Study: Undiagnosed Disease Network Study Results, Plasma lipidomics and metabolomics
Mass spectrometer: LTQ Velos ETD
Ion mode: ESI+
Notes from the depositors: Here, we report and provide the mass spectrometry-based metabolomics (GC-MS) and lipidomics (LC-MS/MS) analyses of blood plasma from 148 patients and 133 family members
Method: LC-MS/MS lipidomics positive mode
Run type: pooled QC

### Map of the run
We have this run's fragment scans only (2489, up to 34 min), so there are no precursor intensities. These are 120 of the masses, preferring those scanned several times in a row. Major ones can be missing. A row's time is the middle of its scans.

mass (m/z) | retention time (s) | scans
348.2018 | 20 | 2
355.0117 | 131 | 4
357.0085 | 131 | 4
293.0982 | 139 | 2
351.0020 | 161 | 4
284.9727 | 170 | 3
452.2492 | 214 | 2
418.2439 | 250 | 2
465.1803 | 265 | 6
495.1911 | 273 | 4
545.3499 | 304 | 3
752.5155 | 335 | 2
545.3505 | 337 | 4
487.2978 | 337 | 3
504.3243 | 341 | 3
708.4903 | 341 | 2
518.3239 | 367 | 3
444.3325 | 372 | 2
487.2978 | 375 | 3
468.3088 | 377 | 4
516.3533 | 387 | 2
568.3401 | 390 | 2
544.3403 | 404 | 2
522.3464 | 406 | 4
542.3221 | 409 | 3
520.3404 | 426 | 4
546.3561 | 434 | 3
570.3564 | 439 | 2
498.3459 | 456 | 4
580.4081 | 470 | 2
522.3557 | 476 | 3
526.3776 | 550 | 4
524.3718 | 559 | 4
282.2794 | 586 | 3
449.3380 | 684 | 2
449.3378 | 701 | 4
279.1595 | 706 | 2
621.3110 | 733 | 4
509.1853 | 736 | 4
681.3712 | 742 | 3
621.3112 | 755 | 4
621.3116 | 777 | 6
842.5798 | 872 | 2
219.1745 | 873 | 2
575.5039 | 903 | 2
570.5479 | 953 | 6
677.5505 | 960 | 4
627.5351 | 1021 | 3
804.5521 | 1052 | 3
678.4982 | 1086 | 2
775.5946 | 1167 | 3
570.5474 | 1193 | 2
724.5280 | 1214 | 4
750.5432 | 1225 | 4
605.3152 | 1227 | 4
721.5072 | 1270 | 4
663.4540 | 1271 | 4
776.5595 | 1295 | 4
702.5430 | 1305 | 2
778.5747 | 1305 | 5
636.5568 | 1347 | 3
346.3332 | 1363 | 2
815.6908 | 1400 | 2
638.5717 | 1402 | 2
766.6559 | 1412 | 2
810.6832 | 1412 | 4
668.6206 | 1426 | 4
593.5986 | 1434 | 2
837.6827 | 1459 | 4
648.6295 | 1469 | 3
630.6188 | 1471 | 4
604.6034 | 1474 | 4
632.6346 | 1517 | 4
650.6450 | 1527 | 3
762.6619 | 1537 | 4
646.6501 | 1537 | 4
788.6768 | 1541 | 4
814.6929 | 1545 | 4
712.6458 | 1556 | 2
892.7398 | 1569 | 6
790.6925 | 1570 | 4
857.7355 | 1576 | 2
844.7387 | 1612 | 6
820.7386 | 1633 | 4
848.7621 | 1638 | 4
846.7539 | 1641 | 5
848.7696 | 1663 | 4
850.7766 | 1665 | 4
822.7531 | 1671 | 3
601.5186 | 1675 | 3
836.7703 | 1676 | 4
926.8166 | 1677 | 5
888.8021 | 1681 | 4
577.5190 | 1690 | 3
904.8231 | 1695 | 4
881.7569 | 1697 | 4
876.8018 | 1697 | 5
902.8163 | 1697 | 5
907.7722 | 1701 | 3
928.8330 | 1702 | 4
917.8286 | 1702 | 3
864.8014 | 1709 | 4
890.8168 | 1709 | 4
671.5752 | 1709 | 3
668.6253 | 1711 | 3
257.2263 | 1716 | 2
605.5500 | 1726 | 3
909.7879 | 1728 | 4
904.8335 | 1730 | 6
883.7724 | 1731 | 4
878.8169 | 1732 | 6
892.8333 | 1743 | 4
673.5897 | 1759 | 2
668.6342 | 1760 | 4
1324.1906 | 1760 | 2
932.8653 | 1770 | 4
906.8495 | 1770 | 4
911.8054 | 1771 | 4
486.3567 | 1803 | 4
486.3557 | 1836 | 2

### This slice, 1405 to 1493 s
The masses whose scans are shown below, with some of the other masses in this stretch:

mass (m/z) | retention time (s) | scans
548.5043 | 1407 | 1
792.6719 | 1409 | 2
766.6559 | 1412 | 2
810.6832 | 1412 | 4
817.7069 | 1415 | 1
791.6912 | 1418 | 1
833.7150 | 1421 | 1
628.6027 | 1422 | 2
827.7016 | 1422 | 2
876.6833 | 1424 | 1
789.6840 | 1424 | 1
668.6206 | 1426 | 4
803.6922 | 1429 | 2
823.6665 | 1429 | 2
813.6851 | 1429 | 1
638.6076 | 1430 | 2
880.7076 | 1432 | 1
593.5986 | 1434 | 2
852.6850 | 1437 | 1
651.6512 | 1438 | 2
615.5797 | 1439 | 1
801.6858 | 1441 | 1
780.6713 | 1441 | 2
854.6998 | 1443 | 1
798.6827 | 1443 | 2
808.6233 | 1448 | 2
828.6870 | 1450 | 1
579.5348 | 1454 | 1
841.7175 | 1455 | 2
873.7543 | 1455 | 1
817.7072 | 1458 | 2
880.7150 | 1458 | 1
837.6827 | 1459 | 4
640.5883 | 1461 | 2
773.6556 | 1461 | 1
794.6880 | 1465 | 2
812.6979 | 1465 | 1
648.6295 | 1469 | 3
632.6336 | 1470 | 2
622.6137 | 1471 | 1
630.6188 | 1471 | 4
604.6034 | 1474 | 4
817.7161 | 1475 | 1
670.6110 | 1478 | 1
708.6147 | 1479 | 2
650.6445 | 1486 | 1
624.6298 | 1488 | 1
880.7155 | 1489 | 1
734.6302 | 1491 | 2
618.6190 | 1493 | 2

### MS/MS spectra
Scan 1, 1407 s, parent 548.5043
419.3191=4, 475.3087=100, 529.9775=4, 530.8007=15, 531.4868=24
Ion formula C35H66NO3+; adduct and structure open. A better scan would help confirm this. Much of the strong signal is not assigned to this ion.

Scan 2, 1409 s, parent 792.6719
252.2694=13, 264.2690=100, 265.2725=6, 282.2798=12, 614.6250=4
Likely the lipid HexCer 42:2;O2 (C48H91NO8, [M+H-H2O]+).
Fragment ions:
- 252.2694 C17H34N+
- 264.2690 C18H34N+
- 282.2798 C18H36NO+
- 614.6250 C42H80NO+ loss of C6H10O6

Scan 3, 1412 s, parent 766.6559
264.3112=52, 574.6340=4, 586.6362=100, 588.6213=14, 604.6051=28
Ion formula C46H88NO7+; adduct and structure open. A better scan would help confirm this.

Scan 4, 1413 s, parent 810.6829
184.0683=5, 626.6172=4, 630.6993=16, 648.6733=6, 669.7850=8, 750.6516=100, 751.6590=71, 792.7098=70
Ion formula C48H92NO8+; adduct and structure open. A better scan would help confirm this. Much of the strong signal is not assigned to this ion.

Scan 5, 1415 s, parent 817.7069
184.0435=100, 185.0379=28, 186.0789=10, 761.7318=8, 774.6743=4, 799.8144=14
Tentative composition C47H96N2O6P+. What was isolated is the M+2 isotope of that ion.

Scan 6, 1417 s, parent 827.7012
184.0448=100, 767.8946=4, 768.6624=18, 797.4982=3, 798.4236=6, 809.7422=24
Tentatively the lipid SM 43:2;O2 (C48H95N2O6P, [M+H]+). A better scan would help confirm this.
Fragment ions:
- 768.6624 C46H91NO5P+ loss of C2H5NO

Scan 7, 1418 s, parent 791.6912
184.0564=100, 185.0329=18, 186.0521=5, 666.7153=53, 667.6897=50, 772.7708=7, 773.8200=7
Tentative composition C45H94N2O6P+. What was isolated is the M+2 isotope of that ion.

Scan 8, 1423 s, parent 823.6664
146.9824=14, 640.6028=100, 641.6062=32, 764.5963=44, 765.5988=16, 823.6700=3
Ion C46H93N2NaO6P+, likely [M+Na]+ of C46H93N2O6P; structure open.
Fragment ions:
- 146.9824 C2H5NaO4P+
- 764.5963 C43H84NNaO6P+ loss of C3H9N
- 823.6700 C46H93N2NaO6P+ (precursor)

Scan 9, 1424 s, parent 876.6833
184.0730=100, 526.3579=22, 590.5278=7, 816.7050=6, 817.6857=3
Tentative composition C50H96NNaO7P+. Another ion of the same compound would help confirm this.

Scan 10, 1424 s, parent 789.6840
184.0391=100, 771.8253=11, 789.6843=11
Tentative composition C45H94N2O6P+. A better scan would help confirm this.

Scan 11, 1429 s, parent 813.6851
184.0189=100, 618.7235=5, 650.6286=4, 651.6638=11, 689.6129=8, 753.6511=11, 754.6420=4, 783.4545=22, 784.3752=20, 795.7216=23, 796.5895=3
Tentative composition C47H94N2O6P+. A better scan would help confirm this.

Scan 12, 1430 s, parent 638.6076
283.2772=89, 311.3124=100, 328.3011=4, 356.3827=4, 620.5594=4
Tentative composition C40H80NO4+. A better scan would help confirm this. Much of the strong signal is not assigned to this ion.

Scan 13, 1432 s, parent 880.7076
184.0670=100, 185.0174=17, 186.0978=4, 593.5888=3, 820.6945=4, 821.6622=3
Tentative composition C52H97NO7P+. What was isolated is the M+2 isotope of that ion.

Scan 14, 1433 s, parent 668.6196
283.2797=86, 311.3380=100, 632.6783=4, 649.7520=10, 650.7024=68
Tentative composition C41H82NO5+. A better scan would help confirm this. Much of the strong signal is not assigned to this ion.

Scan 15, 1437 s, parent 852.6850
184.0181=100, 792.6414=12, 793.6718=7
Tentative composition C50H95NO7P+. A better scan would help confirm this.

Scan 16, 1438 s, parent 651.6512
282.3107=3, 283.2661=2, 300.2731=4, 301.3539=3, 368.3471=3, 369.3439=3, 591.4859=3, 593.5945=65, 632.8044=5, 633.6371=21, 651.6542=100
Reads as inorganic or metal-containing ion. A better scan would help confirm this.

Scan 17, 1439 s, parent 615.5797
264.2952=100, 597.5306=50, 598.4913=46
Tentative composition C38H76N2NaO2+. Another ion of the same compound would help confirm this.

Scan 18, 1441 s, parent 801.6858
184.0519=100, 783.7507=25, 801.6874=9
Tentative composition C46H94N2O6P+.

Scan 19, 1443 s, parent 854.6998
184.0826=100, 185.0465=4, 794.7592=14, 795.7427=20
Tentative composition C50H97NO7P+. A better scan would help confirm this.

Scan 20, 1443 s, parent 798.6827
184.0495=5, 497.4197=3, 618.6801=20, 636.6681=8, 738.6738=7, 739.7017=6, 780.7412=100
Ion formula C47H92NO8+; adduct and structure open. A better scan would help confirm this.

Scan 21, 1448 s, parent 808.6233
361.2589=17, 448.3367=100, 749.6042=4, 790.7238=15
Ion formula C47H87NO7P+; adduct and structure open. A better scan would help confirm this.

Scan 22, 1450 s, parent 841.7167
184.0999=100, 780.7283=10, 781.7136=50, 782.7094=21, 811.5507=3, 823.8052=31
Tentative composition C49H98N2O6P+. A better scan would help confirm this.

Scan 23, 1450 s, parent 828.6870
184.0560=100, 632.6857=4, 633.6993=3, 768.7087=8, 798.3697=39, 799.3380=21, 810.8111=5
Ion formula C48H95NO7P+; adduct and structure open. A better scan would help confirm this.

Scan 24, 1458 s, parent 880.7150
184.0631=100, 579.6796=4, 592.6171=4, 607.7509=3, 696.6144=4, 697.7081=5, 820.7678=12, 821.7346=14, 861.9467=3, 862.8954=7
Tentative composition C52H99NO7P+. A better scan would help confirm this.

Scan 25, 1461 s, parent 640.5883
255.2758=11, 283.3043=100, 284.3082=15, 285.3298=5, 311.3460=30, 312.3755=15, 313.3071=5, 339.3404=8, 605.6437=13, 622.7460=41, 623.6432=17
Tentative composition C39H78NO5+. Much of the strong signal is not assigned to this ion.

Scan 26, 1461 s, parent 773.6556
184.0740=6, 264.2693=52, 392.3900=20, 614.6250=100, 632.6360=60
Ion formula C44H90N2O6P+; adduct and structure open. Likely class: Organic phosphoric acids and derivatives.
Fragment ions:
- 184.0740 C5H15NO4P+
- 264.2693 C18H34N+
- 392.3900 C26H50NO+
- 614.6250 C42H80NO+
- 632.6360 C42H82NO2+ loss of C2H8NO4P

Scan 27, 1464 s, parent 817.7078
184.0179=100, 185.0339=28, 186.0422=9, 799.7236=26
Tentative composition C47H96N2O6P+. What was isolated is the M+2 isotope of that ion.

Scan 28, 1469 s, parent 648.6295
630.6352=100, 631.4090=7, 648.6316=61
Ion formula C42H82NO3+; adduct and structure open. A better scan would help confirm this. Much of the strong signal is not assigned to this ion.

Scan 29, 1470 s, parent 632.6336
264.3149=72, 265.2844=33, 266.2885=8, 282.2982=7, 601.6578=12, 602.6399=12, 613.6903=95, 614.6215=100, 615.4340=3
Ion formula C42H82NO2+; adduct and structure open. A better scan would help confirm this. Much of the strong signal is not assigned to this ion.

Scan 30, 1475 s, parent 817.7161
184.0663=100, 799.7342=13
Ion formula C47H98N2O6P+; adduct and structure open. A better scan would help confirm this.

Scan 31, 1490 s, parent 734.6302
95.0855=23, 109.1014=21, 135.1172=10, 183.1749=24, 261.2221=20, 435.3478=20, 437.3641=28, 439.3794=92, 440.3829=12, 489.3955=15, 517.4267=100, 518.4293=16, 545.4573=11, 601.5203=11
Level 3: TG 42:3 | C45H80O6 | [M+NH4]+. Only the total of carbons and double bonds is known.
Fragment ions:
- 95.0855 C7H11+
- 109.1014 C8H13+
- 135.1172 C10H15+
- 183.1749 C12H23O+
- 261.2221 C18H29O+
- 435.3478 C27H47O4+
- 437.3641 C27H49O4+
- 439.3794 C27H51O4+
- 489.3955 C31H53O4+
- 517.4267 C33H57O4+
- 545.4573 C35H61O4+ loss of C10H23NO2
- 601.5203 C39H69O4+ loss of C6H15NO2

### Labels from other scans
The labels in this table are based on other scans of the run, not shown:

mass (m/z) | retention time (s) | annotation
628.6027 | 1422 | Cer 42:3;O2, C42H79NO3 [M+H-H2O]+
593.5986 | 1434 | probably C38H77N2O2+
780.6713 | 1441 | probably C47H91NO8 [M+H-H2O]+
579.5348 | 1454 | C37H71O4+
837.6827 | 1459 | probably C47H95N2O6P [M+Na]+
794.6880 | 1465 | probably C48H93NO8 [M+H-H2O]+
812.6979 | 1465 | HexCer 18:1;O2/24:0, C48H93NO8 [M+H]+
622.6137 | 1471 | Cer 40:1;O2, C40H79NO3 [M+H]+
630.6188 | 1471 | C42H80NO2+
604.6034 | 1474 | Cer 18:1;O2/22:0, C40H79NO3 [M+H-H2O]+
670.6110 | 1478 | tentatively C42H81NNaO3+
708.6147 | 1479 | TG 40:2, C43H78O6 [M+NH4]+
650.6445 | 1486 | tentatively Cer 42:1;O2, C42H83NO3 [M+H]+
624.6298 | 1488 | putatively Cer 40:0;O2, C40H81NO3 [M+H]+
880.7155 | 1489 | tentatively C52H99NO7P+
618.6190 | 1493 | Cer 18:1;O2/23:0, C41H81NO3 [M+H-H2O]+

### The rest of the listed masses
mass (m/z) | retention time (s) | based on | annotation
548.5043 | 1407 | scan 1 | probably C35H66NO3+ (the spectrum may be mixed)
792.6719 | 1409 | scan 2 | likely HexCer 42:2;O2, C48H91NO8 [M+H-H2O]+
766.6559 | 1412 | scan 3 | probably C46H88NO7+
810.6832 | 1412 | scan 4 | probably C48H92NO8+ (the spectrum may be mixed)
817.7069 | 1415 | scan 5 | perhaps an isotope peak of C47H96N2O6P+
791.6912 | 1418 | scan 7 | perhaps an isotope peak of C45H94N2O6P+
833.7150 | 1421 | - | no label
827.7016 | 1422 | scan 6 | tentatively SM 43:2;O2, C48H95N2O6P [M+H]+
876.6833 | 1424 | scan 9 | tentatively C50H96NNaO7P+
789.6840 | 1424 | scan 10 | tentatively C45H94N2O6P+
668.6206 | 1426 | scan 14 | tentatively C41H82NO5+ (the spectrum may be mixed)
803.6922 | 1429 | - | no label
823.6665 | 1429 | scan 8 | probably C46H93N2O6P [M+Na]+
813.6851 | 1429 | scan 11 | tentatively C47H94N2O6P+
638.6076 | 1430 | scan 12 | tentatively C40H80NO4+ (the spectrum may be mixed)
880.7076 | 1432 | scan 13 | perhaps an isotope peak of C52H97NO7P+
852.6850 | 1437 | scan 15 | tentatively C50H95NO7P+
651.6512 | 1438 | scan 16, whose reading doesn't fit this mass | no label
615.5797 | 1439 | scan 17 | tentatively C38H76N2NaO2+
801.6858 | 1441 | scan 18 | tentatively C46H94N2O6P+
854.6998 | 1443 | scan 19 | tentatively C50H97NO7P+
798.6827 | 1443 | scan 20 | probably C47H92NO8+
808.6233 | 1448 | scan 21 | probably C47H87NO7P+
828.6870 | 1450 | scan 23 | probably C48H95NO7P+
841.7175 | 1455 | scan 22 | tentatively C49H98N2O6P+
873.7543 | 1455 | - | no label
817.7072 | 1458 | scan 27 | perhaps an isotope peak of C47H96N2O6P+
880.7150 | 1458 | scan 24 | tentatively C52H99NO7P+
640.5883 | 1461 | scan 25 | tentatively C39H78NO5+ (the spectrum may be mixed)
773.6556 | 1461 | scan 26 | C44H90N2O6P+
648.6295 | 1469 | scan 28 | probably C42H82NO3+ (the spectrum may be mixed)
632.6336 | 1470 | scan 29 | probably C42H82NO2+ (the spectrum may be mixed)
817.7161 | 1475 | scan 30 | probably C47H98N2O6P+
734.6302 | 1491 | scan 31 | TG 42:3, C45H80O6 [M+NH4]+